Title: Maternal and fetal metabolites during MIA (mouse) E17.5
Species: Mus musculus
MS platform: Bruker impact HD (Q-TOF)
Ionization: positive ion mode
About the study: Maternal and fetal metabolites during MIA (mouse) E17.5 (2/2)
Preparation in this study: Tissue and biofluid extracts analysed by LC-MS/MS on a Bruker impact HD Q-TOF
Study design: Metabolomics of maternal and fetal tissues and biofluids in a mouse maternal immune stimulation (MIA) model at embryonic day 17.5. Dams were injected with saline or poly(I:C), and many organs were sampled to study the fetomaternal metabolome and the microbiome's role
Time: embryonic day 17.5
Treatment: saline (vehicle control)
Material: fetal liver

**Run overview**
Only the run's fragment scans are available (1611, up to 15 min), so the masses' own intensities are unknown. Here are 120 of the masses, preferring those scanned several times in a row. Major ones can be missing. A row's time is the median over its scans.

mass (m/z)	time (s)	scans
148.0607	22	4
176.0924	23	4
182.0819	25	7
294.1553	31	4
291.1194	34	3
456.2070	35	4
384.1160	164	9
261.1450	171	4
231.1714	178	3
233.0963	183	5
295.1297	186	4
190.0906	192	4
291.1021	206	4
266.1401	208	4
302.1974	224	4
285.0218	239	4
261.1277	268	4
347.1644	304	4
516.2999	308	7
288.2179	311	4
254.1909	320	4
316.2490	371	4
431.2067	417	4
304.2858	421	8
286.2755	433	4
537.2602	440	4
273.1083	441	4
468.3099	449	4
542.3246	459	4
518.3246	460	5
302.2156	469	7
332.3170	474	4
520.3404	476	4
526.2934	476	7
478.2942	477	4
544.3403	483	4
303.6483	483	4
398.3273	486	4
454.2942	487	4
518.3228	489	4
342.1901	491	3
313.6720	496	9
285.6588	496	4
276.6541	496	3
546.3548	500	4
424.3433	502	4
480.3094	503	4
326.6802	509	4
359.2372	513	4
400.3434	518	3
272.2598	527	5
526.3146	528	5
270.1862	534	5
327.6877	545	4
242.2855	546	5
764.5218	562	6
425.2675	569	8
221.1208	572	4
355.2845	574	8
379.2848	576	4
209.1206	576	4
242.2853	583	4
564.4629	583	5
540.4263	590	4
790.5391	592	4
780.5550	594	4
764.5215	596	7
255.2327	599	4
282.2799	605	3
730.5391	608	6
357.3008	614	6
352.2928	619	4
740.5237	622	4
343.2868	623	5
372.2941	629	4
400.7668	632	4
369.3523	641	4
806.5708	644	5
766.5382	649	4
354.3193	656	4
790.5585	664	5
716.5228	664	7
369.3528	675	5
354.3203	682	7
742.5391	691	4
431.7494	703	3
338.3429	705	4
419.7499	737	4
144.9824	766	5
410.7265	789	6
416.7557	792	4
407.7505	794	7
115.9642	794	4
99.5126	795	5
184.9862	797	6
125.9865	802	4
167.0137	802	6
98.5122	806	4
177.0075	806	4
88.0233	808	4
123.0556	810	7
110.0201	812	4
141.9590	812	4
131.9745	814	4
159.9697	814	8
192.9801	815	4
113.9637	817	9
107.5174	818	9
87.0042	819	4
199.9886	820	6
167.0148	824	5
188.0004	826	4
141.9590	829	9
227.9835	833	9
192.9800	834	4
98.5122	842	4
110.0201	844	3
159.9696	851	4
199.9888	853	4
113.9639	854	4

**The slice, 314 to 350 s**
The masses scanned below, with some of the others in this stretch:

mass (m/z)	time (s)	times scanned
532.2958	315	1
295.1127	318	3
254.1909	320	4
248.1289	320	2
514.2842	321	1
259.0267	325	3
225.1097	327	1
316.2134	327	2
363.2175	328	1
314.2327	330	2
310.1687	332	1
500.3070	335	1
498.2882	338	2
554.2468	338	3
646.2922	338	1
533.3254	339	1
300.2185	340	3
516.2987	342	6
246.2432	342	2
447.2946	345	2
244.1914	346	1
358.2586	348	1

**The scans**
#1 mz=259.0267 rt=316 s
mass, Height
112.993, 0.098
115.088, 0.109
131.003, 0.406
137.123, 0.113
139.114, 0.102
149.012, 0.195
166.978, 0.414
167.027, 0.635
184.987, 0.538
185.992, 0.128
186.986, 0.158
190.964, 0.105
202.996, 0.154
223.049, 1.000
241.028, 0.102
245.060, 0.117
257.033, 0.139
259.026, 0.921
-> Reads as iron adduct ion (FeC9H15O5+). A better scan would help confirm this.

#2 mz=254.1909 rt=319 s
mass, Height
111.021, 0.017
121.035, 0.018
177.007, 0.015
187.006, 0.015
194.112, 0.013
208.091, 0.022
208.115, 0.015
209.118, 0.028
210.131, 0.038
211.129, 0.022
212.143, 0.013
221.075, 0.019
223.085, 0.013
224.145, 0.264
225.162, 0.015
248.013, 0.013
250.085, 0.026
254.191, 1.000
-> Assigned ions: 225.162 C17H21+, 224.145 C16H18N+, 212.143 C15H18N+. Best ion formula, uncertain: C18H24N+.

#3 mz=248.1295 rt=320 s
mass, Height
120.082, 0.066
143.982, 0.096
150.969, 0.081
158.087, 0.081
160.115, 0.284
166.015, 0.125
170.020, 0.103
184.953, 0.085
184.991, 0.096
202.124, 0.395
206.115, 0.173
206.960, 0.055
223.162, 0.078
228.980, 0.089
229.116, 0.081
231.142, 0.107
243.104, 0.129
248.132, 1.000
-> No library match. No formula scored well. Precursor loses CH2O2 to 202.124. Fragments with one fitting formula: 120.082 C8H10N+.

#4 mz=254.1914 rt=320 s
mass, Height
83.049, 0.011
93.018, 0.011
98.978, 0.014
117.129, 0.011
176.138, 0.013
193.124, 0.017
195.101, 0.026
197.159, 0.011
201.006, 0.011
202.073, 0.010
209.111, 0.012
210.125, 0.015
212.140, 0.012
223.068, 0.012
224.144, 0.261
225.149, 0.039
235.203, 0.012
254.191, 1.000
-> Best ion formula, uncertain: C18H24N+.

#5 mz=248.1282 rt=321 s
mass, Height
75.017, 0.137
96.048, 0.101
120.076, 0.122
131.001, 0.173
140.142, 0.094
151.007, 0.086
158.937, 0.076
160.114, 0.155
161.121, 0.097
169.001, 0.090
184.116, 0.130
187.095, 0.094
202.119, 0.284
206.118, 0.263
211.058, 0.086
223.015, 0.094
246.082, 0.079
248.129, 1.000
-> Best ion formula, uncertain: C14H18NO3+.

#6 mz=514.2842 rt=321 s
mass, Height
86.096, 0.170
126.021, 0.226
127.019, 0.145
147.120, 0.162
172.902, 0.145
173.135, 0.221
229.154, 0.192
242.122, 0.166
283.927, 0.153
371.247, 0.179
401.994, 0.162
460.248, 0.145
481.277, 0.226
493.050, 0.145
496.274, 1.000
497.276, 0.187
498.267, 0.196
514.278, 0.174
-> Best ion formula, uncertain: C26H44NO7S+. A better scan would help confirm this.
Structure candidates for C26H43NO7S [M+H]+, most likely first: 7-oxo-taurodeoxycholate, CC(CCC(=O)NCCS(=O)(=O)O)C1CCC2C3C(=O)CC4CC(O)CCC4(C)C3CC(O)C12C 0.23 | something else 0.77

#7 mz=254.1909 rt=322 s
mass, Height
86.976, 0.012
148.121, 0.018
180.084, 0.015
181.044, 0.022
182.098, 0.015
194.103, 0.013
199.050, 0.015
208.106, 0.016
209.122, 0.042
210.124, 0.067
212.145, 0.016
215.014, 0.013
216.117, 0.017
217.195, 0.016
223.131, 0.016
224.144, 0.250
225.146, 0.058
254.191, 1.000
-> Best ion formula, uncertain: C18H24N+.

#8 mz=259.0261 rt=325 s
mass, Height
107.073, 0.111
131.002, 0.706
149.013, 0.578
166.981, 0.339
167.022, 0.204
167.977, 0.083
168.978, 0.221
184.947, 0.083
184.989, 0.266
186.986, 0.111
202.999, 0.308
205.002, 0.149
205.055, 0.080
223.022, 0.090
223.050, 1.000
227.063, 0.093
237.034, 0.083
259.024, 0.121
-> Reads as metal adduct ion.

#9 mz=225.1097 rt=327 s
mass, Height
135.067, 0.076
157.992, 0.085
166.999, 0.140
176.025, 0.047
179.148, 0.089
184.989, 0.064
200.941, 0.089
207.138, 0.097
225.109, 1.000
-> Best ion formula, uncertain: C10H18NaO4+. Another ion of the same compound would help confirm this.

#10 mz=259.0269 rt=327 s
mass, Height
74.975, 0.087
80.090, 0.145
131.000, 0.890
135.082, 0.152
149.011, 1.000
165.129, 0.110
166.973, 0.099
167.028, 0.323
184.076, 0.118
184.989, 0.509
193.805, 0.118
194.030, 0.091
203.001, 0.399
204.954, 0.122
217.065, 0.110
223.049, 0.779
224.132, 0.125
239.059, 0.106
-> Reads as iron adduct ion (FeC9H15O5+).

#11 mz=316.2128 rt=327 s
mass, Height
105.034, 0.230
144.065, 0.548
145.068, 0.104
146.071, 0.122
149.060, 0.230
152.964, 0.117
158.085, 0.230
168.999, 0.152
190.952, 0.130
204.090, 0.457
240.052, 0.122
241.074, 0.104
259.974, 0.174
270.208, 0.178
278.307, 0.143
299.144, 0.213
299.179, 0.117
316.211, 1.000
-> Peaks explained: 144.065 C6H10NO3+, 105.034 C7H5O+. Best ion formula, uncertain: C16H30NO5+.

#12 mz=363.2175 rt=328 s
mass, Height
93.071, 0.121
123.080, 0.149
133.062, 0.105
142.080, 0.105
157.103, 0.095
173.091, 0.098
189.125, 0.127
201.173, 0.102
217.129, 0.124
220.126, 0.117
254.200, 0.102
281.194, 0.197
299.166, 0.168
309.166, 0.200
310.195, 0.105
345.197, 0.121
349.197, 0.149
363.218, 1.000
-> Fragment formulas: 299.166 C19H23O3+, 123.080 C8H11O+. C21H31O5+; most likely C21H30O5 as [M+H]+. No structure assigned.

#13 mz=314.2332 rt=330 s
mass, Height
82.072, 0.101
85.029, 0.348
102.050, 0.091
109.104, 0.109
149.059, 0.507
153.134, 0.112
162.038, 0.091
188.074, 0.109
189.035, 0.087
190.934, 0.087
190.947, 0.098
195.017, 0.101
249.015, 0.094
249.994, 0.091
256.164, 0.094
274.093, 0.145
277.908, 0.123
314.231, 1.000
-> Fragment formulas: 149.059 C9H9O2+, 85.029 C4H5O2+. Best ion formula, uncertain: C17H32NO4+.

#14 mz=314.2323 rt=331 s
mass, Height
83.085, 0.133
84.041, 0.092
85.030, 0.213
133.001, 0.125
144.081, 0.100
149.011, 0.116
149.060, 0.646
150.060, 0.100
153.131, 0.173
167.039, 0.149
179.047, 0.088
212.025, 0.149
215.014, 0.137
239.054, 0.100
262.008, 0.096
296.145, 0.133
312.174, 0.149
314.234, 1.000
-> Best ion formula, uncertain: C17H32NO4+. A better scan would help confirm this.

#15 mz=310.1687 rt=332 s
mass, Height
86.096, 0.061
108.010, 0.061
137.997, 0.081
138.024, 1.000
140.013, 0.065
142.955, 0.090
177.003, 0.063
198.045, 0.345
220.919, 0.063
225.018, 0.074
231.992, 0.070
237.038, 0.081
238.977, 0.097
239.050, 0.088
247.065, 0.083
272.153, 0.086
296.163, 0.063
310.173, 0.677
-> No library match. No formula scored well. Fragments with one fitting formula: 86.096 C5H12N+.

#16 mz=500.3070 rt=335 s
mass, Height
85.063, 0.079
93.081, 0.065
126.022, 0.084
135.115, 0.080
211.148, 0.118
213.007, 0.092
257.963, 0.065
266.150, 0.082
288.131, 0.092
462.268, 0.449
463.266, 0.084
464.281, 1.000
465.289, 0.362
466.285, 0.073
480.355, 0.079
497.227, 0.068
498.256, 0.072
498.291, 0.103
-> Assigned ions: 464.281 C26H42NO4S+, 211.148 C16H19+, 126.022 C2H8NO3S+. Composition C26H46NO6S+; not identified further. Likely class: Steroids and steroid derivatives.
Structure candidates for C26H45NO6S [M+H]+, most likely first: Taurodeoxycholic acid, CC(CCC(=O)NCCS(=O)(=O)O)C1CCC2C3CCC4CC(O)CCC4(C)C3CC(O)C12C 0.22 | Taurochenodeoxycholic acid, CC(CCC(=O)NCCS(=O)(=O)O)C1CCC2C3C(O)CC4CC(O)CCC4(C)C3CCC12C 0.07 | CC(CCC(=O)NCCS(=O)(=O)O)C1CCC2C1C(C)CC1C2C(O)CC2CC(O)CCC21C 0.03 | something else 0.68

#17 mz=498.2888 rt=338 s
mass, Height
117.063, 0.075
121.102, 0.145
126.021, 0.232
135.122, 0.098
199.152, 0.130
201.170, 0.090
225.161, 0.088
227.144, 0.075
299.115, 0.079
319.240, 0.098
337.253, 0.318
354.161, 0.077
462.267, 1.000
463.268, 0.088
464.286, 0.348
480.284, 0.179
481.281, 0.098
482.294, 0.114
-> Assigned ions: 462.267 C26H40NO4S+, 337.253 C24H33O+, 126.021 C2H8NO3S+, 121.102 C9H13+. Composition C26H44NO6S+; not identified further.

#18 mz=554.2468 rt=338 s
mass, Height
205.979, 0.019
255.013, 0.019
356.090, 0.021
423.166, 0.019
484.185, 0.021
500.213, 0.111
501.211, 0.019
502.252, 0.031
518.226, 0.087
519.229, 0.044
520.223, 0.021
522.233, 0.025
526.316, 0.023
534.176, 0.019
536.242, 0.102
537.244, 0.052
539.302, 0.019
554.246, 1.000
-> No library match. No formula scored well. Precursor loses 2 H2O to 518.226, 3 H2O to 500.213.

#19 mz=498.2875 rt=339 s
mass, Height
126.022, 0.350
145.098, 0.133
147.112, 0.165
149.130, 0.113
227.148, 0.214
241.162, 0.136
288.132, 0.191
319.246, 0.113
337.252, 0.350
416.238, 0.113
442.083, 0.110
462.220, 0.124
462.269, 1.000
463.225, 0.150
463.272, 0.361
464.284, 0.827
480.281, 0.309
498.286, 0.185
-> Fragments: 462.269 C26H40NO4S+, 126.022 C2H8NO3S+. C26H44NO6S+; most likely C26H43NO6S as [M+H]+. No structure assigned.

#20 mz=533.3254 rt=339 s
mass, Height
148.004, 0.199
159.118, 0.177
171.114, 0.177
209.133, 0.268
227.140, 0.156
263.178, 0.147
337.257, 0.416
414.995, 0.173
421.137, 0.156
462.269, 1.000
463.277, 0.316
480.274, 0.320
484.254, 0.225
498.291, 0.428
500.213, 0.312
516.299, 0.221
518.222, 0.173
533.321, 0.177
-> Assigned product ions: 516.299 C26H46NO7S+, 498.291 C26H44NO6S+, 480.274 C26H42NO5S+, 462.269 C26H40NO4S+. [M+NH4]+ of C26H45NO7S: Taurocholic acid, CC(CCC(=O)NCCS(=O)(=O)O)C1CCC2C3C(O)CC4CC(O)CCC4(C)C3CC(O)C12C, or an isomer much like it.
Structure candidates for C26H45NO7S [M+NH4]+, most likely first: Taurocholic acid, CC(CCC(=O)NCCS(=O)(=O)O)C1CCC2C3C(O)CC4CC(O)CCC4(C)C3CC(O)C12C 0.46 | CC(CCC(=O)NCCS(=O)(=O)O)C1CCC2C3CC(O)C4CC(O)CCC4(C)C3CC(O)C12C 0.09 | CC(CCC(=O)NCCS(=O)(=O)O)C1CCC2C3C(O)CC4CC(O)CCC4(C)C3(O)CCC12C 0.05 | CC1CC(O)CC2CC(O)C3C(CC(O)C4(C)C(C(C)CCC(=O)NCCS(=O)(=O)O)CCC34)C12 0.04 | something else 0.36

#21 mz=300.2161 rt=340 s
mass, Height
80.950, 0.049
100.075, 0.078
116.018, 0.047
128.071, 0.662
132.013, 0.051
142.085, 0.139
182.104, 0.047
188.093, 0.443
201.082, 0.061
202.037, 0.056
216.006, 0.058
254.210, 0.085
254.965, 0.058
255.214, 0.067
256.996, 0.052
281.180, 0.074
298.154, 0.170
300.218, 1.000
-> Fragments: 188.093 C8H14NO4+, 128.071 C6H10NO2+. C16H30NO4+; most likely C16H29NO4 as [M+H]+. No structure assigned.

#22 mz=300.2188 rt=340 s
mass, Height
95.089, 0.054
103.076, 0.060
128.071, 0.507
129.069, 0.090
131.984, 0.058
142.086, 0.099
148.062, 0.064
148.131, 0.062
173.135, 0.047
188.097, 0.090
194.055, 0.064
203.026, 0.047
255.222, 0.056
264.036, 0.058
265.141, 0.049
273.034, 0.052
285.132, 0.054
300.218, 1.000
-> C16H30NO4+; most likely C16H29NO4 as [M+H]+. No structure assigned. A better scan would help confirm this.

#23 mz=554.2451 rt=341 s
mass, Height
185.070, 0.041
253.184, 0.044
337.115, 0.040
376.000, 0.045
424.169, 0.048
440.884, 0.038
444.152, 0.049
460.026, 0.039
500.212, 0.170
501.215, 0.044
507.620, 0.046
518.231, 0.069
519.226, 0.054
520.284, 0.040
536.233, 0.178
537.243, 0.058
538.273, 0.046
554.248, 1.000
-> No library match. No formula scored well. Precursor loses H2O to 536.233, 3 H2O to 500.212.

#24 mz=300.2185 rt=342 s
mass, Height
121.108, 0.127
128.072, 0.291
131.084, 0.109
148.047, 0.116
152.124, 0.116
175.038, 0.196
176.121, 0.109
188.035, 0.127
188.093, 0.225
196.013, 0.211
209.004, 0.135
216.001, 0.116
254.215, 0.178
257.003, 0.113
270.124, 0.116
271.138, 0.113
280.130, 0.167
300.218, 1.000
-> Best ion formula, uncertain: C16H30NO4+. A better scan would help confirm this.

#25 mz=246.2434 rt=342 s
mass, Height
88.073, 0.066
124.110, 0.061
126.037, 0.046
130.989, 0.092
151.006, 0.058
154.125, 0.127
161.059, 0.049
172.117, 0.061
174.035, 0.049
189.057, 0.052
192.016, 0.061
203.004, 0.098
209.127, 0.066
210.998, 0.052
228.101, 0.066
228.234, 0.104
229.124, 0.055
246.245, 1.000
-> Best ion formula, uncertain: C14H32NO2+.

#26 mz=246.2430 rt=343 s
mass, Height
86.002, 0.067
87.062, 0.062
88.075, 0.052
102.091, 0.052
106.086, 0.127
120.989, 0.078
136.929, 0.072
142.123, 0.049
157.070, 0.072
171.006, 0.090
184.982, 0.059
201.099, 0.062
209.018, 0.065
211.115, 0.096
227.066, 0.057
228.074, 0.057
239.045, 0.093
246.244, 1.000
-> Assigned ions: 106.086 C4H12NO2+, 102.091 C5H12NO+, 88.075 C4H10NO+. Composition C14H32NO2+; not identified further.

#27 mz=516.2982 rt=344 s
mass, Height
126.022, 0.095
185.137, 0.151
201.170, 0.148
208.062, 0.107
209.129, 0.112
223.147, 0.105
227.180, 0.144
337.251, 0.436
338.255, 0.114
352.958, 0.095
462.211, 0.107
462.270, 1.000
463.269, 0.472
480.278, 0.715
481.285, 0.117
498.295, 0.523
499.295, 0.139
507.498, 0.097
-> Appears at about the same time as scan 20, and together they fit one molecule, C26H45NO7S, as [M+NH4]+ there and [M+H]+ here. Assigned product ions: 480.278 C26H42NO5S+, 463.269 C23H43O7S+, 462.270 C26H40NO4S+. [M+H]+ of C26H45NO7S; probably Taurocholic acid, CC(CCC(=O)NCCS(=O)(=O)O)C1CCC2C3C(O)CC4CC(O)CCC4(C)C3CC(O)C12C or a near isomer.
Structure candidates for C26H45NO7S [M+H]+, most likely first: Taurocholic acid, CC(CCC(=O)NCCS(=O)(=O)O)C1CCC2C3C(O)CC4CC(O)CCC4(C)C3CC(O)C12C 0.46 | CC(CCC(=O)NCCS(=O)(=O)O)C1CCC2C3(O)CCC4CC(O)CCC4(C)C3CC(O)C12C 0.09 | taurohyocholic acid, CC(CCC(=O)NCCS(=O)(=O)O)C1CCC2C3C(O)C(O)C4CC(O)CCC4(C)C3CCC12C 0.05 | something else 0.40

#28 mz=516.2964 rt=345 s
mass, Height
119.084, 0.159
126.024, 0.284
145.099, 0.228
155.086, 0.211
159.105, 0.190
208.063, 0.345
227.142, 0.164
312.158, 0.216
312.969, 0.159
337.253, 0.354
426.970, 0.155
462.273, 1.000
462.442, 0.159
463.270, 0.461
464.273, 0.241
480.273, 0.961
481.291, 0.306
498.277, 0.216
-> Elutes with scan 20, and together they fit one molecule, C26H45NO7S, as [M+NH4]+ there and [M+H]+ here. That would make the ion C26H46NO7S+.

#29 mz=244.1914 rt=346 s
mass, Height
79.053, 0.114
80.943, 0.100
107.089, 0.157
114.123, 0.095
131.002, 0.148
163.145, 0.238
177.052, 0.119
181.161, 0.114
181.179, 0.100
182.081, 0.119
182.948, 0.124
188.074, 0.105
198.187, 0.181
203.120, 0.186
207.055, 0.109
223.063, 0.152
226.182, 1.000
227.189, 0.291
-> C13H26NO3+; most likely C13H25NO3 as [M+H]+. No structure assigned.

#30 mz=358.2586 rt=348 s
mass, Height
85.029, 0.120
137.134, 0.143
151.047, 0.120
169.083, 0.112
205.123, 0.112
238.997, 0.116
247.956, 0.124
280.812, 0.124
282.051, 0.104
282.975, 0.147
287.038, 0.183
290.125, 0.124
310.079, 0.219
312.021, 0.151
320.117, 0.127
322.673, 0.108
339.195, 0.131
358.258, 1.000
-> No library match. No formula scored well. Fragments with one fitting formula: 137.134 C10H17+, 85.029 C4H5O2+.

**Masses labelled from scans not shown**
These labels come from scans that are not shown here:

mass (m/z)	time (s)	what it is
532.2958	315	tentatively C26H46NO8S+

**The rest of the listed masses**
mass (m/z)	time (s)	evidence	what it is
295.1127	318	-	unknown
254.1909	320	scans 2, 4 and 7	tentatively C18H24N+
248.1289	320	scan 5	tentatively C14H18NO3+
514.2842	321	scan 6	tentatively C26H44NO7S+
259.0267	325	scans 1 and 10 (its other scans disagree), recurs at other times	probably an iron adduct ion (perhaps background, or a peak's tail)
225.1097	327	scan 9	tentatively C10H18NaO4+
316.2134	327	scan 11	tentatively C16H30NO5+
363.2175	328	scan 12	probably C21H30O5 [M+H]+
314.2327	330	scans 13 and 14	tentatively C17H32NO4+
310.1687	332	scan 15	unknown
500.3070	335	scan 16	C26H46NO6S+
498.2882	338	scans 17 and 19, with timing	probably [M+H-H2O]+ of the molecule that gives 516.2987 (likely Taurocholic acid or an isomer)
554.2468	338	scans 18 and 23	unknown
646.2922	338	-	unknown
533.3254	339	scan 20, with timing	probably [M+NH4]+ of the molecule that gives 516.2987 (likely Taurocholic acid or an isomer)
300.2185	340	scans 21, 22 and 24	probably C16H29NO4 [M+H]+
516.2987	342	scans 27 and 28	likely Taurocholic acid or an isomer, C26H45NO7S [M+H]+
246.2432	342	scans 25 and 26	tentatively C14H32NO2+
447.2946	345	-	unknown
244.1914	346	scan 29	probably C13H25NO3 [M+H]+
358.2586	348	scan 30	unknown

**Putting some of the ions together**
- At 342 s, 3 masses probably come from one molecule, likely Taurocholic acid or an isomer (C26H45NO7S): 516.2987 [M+H]+, 533.3254 [M+NH4]+ and 498.2882 [M+H-H2O]+.